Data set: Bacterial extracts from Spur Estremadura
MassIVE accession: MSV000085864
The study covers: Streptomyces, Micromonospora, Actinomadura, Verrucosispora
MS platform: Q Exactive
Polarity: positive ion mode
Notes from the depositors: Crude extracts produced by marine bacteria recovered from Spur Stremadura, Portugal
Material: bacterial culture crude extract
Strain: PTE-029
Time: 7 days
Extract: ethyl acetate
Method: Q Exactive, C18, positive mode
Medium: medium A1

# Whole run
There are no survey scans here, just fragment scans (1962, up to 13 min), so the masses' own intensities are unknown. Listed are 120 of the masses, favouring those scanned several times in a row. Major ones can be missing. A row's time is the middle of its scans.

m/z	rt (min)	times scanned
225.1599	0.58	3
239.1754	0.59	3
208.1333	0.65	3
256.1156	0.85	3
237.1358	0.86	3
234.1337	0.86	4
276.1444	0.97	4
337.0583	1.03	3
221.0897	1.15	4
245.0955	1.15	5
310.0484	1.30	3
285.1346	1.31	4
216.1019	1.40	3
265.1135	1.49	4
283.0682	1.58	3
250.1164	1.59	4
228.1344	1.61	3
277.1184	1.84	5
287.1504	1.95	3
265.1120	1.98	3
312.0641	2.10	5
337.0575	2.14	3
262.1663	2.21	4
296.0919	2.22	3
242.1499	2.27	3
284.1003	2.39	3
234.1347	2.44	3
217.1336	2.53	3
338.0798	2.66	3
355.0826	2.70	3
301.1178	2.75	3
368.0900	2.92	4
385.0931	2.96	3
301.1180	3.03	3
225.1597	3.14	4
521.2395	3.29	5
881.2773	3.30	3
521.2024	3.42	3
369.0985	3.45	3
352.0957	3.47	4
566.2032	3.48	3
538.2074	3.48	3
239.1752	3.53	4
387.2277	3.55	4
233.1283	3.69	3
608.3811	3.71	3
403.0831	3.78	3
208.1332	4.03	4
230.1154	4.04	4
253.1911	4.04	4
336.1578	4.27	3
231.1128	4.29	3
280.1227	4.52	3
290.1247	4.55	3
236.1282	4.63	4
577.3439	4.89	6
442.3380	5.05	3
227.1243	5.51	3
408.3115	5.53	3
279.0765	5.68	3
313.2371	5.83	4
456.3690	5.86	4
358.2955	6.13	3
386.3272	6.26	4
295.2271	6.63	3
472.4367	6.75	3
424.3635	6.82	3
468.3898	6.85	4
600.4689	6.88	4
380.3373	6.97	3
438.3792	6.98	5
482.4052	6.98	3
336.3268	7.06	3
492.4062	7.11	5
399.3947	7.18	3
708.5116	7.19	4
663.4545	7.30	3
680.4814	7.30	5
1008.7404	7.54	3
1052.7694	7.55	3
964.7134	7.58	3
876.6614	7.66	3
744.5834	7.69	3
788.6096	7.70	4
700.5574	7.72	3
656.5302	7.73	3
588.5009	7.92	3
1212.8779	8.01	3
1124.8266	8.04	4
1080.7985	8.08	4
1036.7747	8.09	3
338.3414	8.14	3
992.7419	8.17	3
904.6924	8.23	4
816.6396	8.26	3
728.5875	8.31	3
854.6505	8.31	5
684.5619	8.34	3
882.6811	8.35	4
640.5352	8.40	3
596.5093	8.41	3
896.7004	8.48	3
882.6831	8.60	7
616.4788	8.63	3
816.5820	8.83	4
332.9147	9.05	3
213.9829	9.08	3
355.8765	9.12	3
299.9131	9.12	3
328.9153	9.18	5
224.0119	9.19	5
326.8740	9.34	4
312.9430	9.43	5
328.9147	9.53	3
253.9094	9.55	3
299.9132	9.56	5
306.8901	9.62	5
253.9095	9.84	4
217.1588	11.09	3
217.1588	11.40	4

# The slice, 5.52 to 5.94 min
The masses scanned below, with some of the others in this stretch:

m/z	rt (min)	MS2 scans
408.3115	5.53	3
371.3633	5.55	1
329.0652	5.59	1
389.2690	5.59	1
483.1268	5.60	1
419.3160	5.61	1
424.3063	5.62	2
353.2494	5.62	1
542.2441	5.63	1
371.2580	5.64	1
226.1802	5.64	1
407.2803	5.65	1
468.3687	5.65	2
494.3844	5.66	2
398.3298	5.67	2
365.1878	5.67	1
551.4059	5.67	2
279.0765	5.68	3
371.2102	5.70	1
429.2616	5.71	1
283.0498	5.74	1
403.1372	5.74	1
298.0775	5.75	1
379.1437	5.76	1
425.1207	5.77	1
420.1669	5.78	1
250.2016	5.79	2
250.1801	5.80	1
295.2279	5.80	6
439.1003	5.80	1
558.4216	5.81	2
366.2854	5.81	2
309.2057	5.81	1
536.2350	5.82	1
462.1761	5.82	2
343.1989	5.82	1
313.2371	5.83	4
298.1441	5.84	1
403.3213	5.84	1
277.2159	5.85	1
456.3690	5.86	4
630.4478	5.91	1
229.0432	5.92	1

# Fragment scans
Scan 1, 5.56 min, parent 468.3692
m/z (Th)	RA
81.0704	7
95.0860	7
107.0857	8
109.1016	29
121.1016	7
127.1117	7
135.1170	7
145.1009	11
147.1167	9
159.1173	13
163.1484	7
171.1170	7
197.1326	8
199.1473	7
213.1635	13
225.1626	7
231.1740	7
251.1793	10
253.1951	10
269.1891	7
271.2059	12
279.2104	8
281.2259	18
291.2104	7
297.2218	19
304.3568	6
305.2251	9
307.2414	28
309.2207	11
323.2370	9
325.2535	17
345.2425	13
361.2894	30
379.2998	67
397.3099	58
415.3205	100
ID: C27H50NO5+; most likely C27H46O5 as [M+NH4]+. No structure assigned. Class: Steroids and steroid derivatives.
Assigned peaks:
81.0704 C6H9+
95.0860 C7H11+
107.0857 C8H11+
109.1016 C8H13+
121.1016 C9H13+
127.1117 C8H15O+
135.1170 C10H15+
145.1009 C11H13+
147.1167 C11H15+
159.1173 C12H15+
163.1484 C12H19+
171.1170 C13H15+
197.1326 C15H17+
199.1473 C15H19+
213.1635 C16H21+
225.1626 C17H21+
231.1740 C16H23O+
251.1793 C19H23+
253.1951 C19H25+
379.2998 C27H39O+
397.3099 C27H41O2+
415.3205 C27H43O3+ (loss of 2 H2O + NH3)

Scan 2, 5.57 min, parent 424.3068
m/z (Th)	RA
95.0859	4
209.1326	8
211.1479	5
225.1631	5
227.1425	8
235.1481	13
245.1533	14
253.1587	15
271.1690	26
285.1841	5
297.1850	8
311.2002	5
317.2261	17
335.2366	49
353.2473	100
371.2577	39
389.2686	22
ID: [M+NH4]+ of C24H38O5; best candidate, uncertain: 7-Ketodeoxycholic acid, CC(CCC(=O)O)C1CCC2C3C(=O)CC4CC(O)CCC4(C)C3CC(O)C12C. Class: Steroids and steroid derivatives.
Chance of each structure for C24H38O5 [M+NH4]+:
7-Ketodeoxycholic acid, CC(CCC(=O)O)C1CCC2C3C(=O)CC4CC(O)CCC4(C)C3CC(O)C12C 66%
other 34%
Assigned peaks:
95.0859 C7H11+
209.1326 C16H17+
211.1479 C16H19+
225.1631 C17H21+
227.1425 C16H19O+
311.2002 C21H27O2+
335.2366 C24H31O+
353.2473 C24H33O2+
371.2577 C24H35O3+ (loss of 2 H2O + NH3)
389.2686 C24H37O4+ (loss of H2O + NH3)

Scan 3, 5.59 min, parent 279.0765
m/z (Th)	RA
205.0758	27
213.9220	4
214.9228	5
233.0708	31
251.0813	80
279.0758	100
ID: C16H11N2O3+; most likely C16H10N2O3 as [M+H]+. No structure assigned.
Chance of each structure for C16H10N2O3 [M+H]+:
1-(furan-3-yl)-9H-pyrido[3,4-b]indole-3-carboxylic acid, O=C(O)c1cc2c([nH]c3ccccc32)c(-c2ccoc2)n1 24%
Dehydroxymethylflazine, O=C(O)c1cc2c([nH]c3ccccc32)c(-c2ccco2)n1 23%
O=C(O)C(=O)c1c[nH]c2c1ccc1c3ccccc3[nH]c12 4%
11-oxo-5,10-dihydroindolo[3,2-b]quinoline-9-carboxylic acid, O=C(O)c1cccc2c1[nH]c1c(=O)c3ccccc3[nH]c12 3%
other 46%
Assigned peaks:
205.0758 C14H9N2+ (loss of C2H2O3)
233.0708 C15H9N2O+ (loss of CH2O2)
251.0813 C15H11N2O2+ (loss of CO)
279.0758 precursor

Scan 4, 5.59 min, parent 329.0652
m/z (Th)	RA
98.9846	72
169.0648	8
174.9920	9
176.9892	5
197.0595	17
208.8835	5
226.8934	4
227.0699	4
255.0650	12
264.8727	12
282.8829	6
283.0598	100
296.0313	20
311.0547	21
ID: C17H13O7+; most likely C17H12O7 as [M+H]+. No structure assigned.
Assigned peaks:
169.0648 C12H9O+
197.0595 C13H9O2+
227.0699 C14H11O3+
255.0650 C15H11O4+ (loss of C2H2O3)
283.0598 C16H11O5+ (loss of CH2O2)
311.0547 C17H11O6+ (loss of H2O)

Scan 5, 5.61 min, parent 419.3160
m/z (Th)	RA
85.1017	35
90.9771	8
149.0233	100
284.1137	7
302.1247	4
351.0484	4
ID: [M+H]+ of C26H42O4; probably Diisononyl phthalate, CC(C)CCCCCCOC(=O)c1ccccc1C(=O)OCCCCCCC(C)C or a near isomer.
Chance of each structure for C26H42O4 [M+H]+:
Diisononyl phthalate, CC(C)CCCCCCOC(=O)c1ccccc1C(=O)OCCCCCCC(C)C 31%
Bis(3,5,5-trimethylhexyl) phthalate, CC(CCOC(=O)c1ccccc1C(=O)OCCC(C)CC(C)(C)C)CC(C)(C)C 4%
other 65%
Assigned peaks:
85.1017 C6H13+
149.0233 C8H5O3+

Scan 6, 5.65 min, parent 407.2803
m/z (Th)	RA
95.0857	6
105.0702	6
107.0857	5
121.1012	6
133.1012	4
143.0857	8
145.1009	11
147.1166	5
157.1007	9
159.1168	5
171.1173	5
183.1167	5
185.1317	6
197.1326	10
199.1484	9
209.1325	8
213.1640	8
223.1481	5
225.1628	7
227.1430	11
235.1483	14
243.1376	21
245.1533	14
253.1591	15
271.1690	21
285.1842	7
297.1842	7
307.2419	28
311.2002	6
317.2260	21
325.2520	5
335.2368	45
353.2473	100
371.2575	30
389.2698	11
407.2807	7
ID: Elutes with scan 2, and the two masses fit one molecule, C24H38O5, as [M+NH4]+ there and [M+H]+ here. From this scan alone: 3-alpha-7-beta-12-keto, C24H38O5, [M+H]+, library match (level 2). SMILES CC(CCC(=O)O)C1CCC2C3C(O)CC4CC(O)CCC4(C)C3CC(=O)C12C.
Assigned peaks:
95.0857 C7H11+
105.0702 C8H9+
107.0857 C8H11+
121.1012 C9H13+
133.1012 C10H13+
143.0857 C11H11+
145.1009 C11H13+
147.1166 C11H15+
157.1007 C12H13+
159.1168 C12H15+
171.1173 C13H15+
183.1167 C14H15+
185.1317 C14H17+
197.1326 C15H17+
199.1484 C15H19+
209.1325 C16H17+
213.1640 C16H21+
245.1533 C16H21O2+
307.2419 C23H31+
317.2260 C24H29+
325.2520 C23H33O+
335.2368 C24H31O+
353.2473 C24H33O2+ (loss of 3 H2O)
371.2575 C24H35O3+ (loss of 2 H2O)
389.2698 C24H37O4+ (loss of H2O)
407.2807 precursor

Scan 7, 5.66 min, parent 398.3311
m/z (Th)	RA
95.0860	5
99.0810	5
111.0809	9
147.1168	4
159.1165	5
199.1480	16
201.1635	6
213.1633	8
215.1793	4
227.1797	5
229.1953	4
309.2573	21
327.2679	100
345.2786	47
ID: Small ions: 159.1165 C12H15+, 111.0809 C7H11O+, 99.0810 C6H11O+.

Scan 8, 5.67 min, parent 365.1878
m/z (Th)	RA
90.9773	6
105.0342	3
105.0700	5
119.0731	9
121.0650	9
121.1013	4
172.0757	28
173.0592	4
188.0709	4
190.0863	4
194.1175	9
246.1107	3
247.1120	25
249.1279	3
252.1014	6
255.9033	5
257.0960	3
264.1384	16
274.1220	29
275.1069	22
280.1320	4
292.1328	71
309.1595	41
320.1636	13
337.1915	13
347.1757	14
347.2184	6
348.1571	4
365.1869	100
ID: Ranked ion formulas (unconfirmed): C22H25N2O3+ 0.25. Small ions: 121.1013 C9H13+, 121.0650 C8H9O+, 105.0700 C8H9+.

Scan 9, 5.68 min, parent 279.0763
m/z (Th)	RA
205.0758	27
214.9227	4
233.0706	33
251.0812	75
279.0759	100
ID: C16H11N2O3+; most likely C16H10N2O3 as [M+H]+. No structure assigned.
Chance of each structure for C16H10N2O3 [M+H]+:
1-(furan-3-yl)-9H-pyrido[3,4-b]indole-3-carboxylic acid, O=C(O)c1cc2c([nH]c3ccccc32)c(-c2ccoc2)n1 24%
Dehydroxymethylflazine, O=C(O)c1cc2c([nH]c3ccccc32)c(-c2ccco2)n1 23%
O=C(O)C(=O)c1c[nH]c2c1ccc1c3ccccc3[nH]c12 4%
11-oxo-5,10-dihydroindolo[3,2-b]quinoline-9-carboxylic acid, O=C(O)c1cccc2c1[nH]c1c(=O)c3ccccc3[nH]c12 3%
other 46%
Assigned peaks:
205.0758 C14H9N2+ (loss of C2H2O3)
233.0706 C15H9N2O+ (loss of CH2O2)
251.0812 C15H11N2O2+ (loss of CO)
279.0759 precursor

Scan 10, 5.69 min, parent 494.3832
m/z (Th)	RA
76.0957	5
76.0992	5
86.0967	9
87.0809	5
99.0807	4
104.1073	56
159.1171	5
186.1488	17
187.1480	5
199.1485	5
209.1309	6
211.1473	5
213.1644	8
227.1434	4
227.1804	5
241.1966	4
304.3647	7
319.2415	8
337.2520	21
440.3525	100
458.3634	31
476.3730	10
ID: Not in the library, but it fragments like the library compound (CC(CCC(=O)OC1CCNCC1)C1CCC2C3C(O)CC4CC(O)CCC4(C)C3CC(O)C12C) offset by +2.0157 = +H2. That gives C29H51NO5 ([M+H]+). Suggests two more hydrogens (a reduced form). Treat the relationship as a lead only.
Assigned peaks:
86.0967 C5H12N+
87.0809 C5H11O+
104.1073 C5H14NO+
159.1171 C12H15+
186.1488 C10H20NO2+
187.1480 C14H19+
199.1485 C15H19+
211.1473 C16H19+
213.1644 C16H21+
227.1434 C16H19O+
227.1804 C17H23+
440.3525 C29H46NO2+ (loss of 3 H2O)
458.3634 C29H48NO3+ (loss of 2 H2O)
476.3730 C29H50NO4+ (loss of H2O)

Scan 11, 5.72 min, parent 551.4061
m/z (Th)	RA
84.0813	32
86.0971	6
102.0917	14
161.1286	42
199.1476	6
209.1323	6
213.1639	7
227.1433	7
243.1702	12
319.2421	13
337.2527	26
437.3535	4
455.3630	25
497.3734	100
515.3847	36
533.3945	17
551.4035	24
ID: C31H55N2O6+; most likely C31H54N2O6 as [M+H]+. No structure assigned. Class: Steroids and steroid derivatives.
Chance of each structure for C31H54N2O6 [M+H]+:
Murecholamide, CC(=O)N(O)CCCCCNC(=O)CCC(C)C1CCC2C3C(O)CC4CC(O)CCC4(C)C3CC(O)C12C 44%
other 56%
Assigned peaks:
84.0813 C5H10N+
86.0971 C5H12N+
102.0917 C5H12NO+
161.1286 C7H17N2O2+
199.1476 C15H19+
209.1323 C16H17+
213.1639 C16H21+
227.1433 C16H19O+
243.1702 C12H23N2O3+
437.3535 C29H45N2O+
455.3630 C29H47N2O2+
497.3734 C31H49N2O3+ (loss of 3 H2O)
515.3847 C31H51N2O4+ (loss of 2 H2O)
533.3945 C31H53N2O5+ (loss of H2O)
551.4035 precursor

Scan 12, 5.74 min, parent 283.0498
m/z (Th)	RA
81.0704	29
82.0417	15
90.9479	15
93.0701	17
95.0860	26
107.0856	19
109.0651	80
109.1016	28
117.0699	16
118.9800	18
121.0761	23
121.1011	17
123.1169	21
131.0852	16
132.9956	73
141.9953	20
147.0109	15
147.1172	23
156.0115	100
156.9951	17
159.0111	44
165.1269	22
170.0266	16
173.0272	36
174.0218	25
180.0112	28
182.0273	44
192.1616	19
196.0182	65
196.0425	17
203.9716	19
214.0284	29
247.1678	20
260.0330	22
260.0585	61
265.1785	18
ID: Ranked ion formulas (unconfirmed): C10H11N4O4S+ 0.31. Small ions: 121.0761 C7H9N2+, 117.0699 C9H9+, 109.0651 C7H9O+, 107.0856 C8H11+, 95.0860 C7H11+, 93.0701 C7H9+, 81.0704 C6H9+.

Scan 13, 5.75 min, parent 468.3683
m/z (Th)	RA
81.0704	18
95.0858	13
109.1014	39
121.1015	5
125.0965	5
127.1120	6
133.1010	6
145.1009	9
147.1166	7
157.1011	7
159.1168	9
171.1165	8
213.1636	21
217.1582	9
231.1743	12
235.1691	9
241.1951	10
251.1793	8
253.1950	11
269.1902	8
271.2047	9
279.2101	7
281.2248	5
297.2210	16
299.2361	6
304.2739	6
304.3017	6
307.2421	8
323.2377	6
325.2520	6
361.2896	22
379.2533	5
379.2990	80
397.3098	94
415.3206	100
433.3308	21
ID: C27H50NO5+; most likely C27H46O5 as [M+NH4]+. No structure assigned. Class: Steroids and steroid derivatives.
Assigned peaks:
81.0704 C6H9+
95.0858 C7H11+
109.1014 C8H13+
121.1015 C9H13+
125.0965 C8H13O+
127.1120 C8H15O+
133.1010 C10H13+
145.1009 C11H13+
147.1166 C11H15+
157.1011 C12H13+
159.1168 C12H15+
171.1165 C13H15+
213.1636 C16H21+
217.1582 C15H21O+
231.1743 C16H23O+
235.1691 C15H23O2+
241.1951 C18H25+
251.1793 C19H23+
253.1950 C19H25+
304.3017 C21H38N+
379.2990 C27H39O+
397.3098 C27H41O2+
415.3206 C27H43O3+ (loss of 2 H2O + NH3)
433.3308 C27H45O4+ (loss of H2O + NH3)

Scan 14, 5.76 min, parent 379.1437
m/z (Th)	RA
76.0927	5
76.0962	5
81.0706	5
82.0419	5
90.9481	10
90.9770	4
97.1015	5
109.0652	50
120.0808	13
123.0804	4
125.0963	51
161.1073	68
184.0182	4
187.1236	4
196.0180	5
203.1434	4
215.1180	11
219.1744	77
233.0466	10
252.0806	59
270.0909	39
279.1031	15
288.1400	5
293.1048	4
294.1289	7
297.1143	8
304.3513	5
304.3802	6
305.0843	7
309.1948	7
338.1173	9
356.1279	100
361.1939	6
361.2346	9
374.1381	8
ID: Small ions: 161.1073 C10H13N2+, 125.0963 C8H13O+, 120.0808 C8H10N+, 109.0652 C7H9O+, 81.0706 C6H9+.

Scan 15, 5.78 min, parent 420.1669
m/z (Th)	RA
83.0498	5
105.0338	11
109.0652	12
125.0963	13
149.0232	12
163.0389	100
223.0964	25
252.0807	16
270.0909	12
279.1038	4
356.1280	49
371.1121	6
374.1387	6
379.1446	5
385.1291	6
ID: Ion formula probably C21H26NO8+. Another ion of the same compound would help confirm this.
Assigned peaks:
83.0498 C5H7O+
105.0338 C7H5O+
109.0652 C7H9O+
125.0963 C8H13O+
149.0232 C8H5O3+
163.0389 C9H7O3+
223.0964 C12H15O4+
270.0909 C19H12NO+
371.1121 C20H19O7+
385.1291 C21H21O7+ (loss of H2O + NH3)

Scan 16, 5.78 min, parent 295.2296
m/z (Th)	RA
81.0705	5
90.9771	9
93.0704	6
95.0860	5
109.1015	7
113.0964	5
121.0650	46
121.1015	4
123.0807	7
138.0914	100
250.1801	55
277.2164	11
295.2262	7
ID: Small ions: 95.0860 C7H11+, 93.0704 C7H9+.

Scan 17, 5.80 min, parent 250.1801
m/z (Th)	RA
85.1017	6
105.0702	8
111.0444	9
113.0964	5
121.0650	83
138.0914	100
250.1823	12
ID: Ion formula C15H24NO2+; adduct and structure open. Class: Phenols.
Assigned peaks:
85.1017 C6H13+
105.0702 C8H9+
111.0444 C6H7O2+
113.0964 C7H13O+
121.0650 C8H9O+
138.0914 C8H12NO+
250.1823 precursor

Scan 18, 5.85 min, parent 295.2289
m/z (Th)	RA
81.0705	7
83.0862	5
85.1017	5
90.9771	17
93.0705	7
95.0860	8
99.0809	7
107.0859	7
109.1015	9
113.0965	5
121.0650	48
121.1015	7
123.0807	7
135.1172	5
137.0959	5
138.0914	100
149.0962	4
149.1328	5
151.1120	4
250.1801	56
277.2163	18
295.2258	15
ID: Small ions: 135.1172 C10H15+, 123.0807 C8H11O+, 121.1015 C9H13+, 121.0650 C8H9O+, 109.1015 C8H13+, 107.0859 C8H11+, 99.0809 C6H11O+, 95.0860 C7H11+, 93.0705 C7H9+, 83.0862 C6H11+, 81.0705 C6H9+.

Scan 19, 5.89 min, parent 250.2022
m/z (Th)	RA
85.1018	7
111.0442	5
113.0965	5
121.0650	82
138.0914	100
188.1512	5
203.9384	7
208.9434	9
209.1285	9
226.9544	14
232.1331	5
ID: Small ions: 85.1018 C6H13+.

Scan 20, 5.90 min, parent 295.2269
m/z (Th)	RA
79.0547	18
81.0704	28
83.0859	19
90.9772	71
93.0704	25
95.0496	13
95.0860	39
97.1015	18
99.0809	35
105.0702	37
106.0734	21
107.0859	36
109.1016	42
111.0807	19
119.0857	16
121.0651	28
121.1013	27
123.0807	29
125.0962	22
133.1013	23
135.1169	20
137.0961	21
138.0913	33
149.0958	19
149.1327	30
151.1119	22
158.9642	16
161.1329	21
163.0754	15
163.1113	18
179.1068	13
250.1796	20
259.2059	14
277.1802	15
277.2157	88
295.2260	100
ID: Ion formula C18H31O3+; adduct and structure open.
Assigned peaks:
79.0547 C6H7+
81.0704 C6H9+
83.0859 C6H11+
93.0704 C7H9+
95.0496 C6H7O+
95.0860 C7H11+
97.1015 C7H13+
99.0809 C6H11O+
105.0702 C8H9+
107.0859 C8H11+
109.1016 C8H13+
111.0807 C7H11O+
119.0857 C9H11+
121.0651 C8H9O+
121.1013 C9H13+
123.0807 C8H11O+
125.0962 C8H13O+
133.1013 C10H13+
135.1169 C10H15+
137.0961 C9H13O+
149.0958 C10H13O+
149.1327 C11H17+
151.1119 C10H15O+
161.1329 C12H17+
163.1113 C11H15O+
179.1068 C11H15O2+
259.2059 C18H27O+ (loss of 2 H2O)
277.2157 C18H29O2+ (loss of H2O)
295.2260 precursor

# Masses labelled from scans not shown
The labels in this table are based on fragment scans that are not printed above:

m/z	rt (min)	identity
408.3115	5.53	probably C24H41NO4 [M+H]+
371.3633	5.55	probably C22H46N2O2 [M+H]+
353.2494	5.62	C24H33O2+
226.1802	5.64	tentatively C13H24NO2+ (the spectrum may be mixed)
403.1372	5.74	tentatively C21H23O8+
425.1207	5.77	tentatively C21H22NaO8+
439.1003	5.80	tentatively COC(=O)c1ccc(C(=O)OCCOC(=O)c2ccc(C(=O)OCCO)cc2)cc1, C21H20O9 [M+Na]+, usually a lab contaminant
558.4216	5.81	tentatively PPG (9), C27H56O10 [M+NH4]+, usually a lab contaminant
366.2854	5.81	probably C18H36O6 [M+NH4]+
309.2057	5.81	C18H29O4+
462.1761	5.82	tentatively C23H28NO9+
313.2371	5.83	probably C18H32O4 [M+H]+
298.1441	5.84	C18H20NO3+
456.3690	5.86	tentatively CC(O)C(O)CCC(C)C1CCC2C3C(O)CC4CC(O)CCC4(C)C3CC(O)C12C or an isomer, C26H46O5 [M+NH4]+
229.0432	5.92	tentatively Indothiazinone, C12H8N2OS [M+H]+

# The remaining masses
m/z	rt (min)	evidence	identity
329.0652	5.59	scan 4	probably C17H12O7 [M+H]+
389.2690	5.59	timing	probably [M+H-H2O]+ of the molecule that gives 407.2803 (putatively 3-alpha-7-beta-12-keto)
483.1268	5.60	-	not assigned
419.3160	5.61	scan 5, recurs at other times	likely Diisononyl phthalate or an isomer, C26H42O4 [M+H]+, usually a lab contaminant (perhaps background, or a peak's tail)
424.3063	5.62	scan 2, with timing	tentatively 7-Ketodeoxycholic acid, C24H38O5 [M+NH4]+, though it may just be [M+NH4]+ of the molecule that gives 407.2803 (putatively 3-alpha-7-beta-12-keto)
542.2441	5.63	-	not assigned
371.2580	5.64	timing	probably [M+H-2H2O]+ of the molecule that gives 407.2803 (putatively 3-alpha-7-beta-12-keto)
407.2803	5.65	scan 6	putatively 3-alpha-7-beta-12-keto, C24H38O5 [M+H]+
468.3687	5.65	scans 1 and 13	probably C27H46O5 [M+NH4]+
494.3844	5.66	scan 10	probably C29H51NO5 [M+H]+
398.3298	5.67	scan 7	not assigned
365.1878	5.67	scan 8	not assigned
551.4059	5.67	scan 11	probably C31H54N2O6 [M+H]+
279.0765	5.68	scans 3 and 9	probably C16H10N2O3 [M+H]+
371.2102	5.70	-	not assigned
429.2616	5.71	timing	probably [M+Na]+ of the molecule that gives 407.2803 (putatively 3-alpha-7-beta-12-keto)
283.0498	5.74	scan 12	not assigned
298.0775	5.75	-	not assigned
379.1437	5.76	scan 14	not assigned
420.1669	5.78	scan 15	tentatively C21H26NO8+
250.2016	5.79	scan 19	not assigned
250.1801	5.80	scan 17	C15H24NO2+
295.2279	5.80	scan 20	C18H31O3+
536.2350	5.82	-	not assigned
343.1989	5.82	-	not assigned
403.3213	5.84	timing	probably [M+H-2H2O]+ of the molecule that gives 456.3690 (C26H46O5)
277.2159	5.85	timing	probably [M+H-2H2O]+ of the molecule that gives 313.2371 (C18H32O4)
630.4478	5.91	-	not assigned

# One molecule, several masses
- At 5.65 min, 4 masses probably come from one molecule, putatively 3-alpha-7-beta-12-keto (C24H38O5): 407.2803 [M+H]+, 429.2616 [M+Na]+, 389.2690 [M+H-H2O]+ and 371.2580 [M+H-2H2O]+.
- At 5.83 min, 2 masses probably come from one molecule, C18H32O4: 313.2371 [M+H]+ and 277.2159 [M+H-2H2O]+.
- At 5.86 min, 2 masses probably come from one molecule, tentatively CC(O)C(O)CCC(C)C1CCC2C3C(O)CC4CC(O)CCC4(C)C3CC(O)C12C or an isomer (C26H46O5): 456.3690 [M+NH4]+ and 403.3213 [M+H-2H2O]+.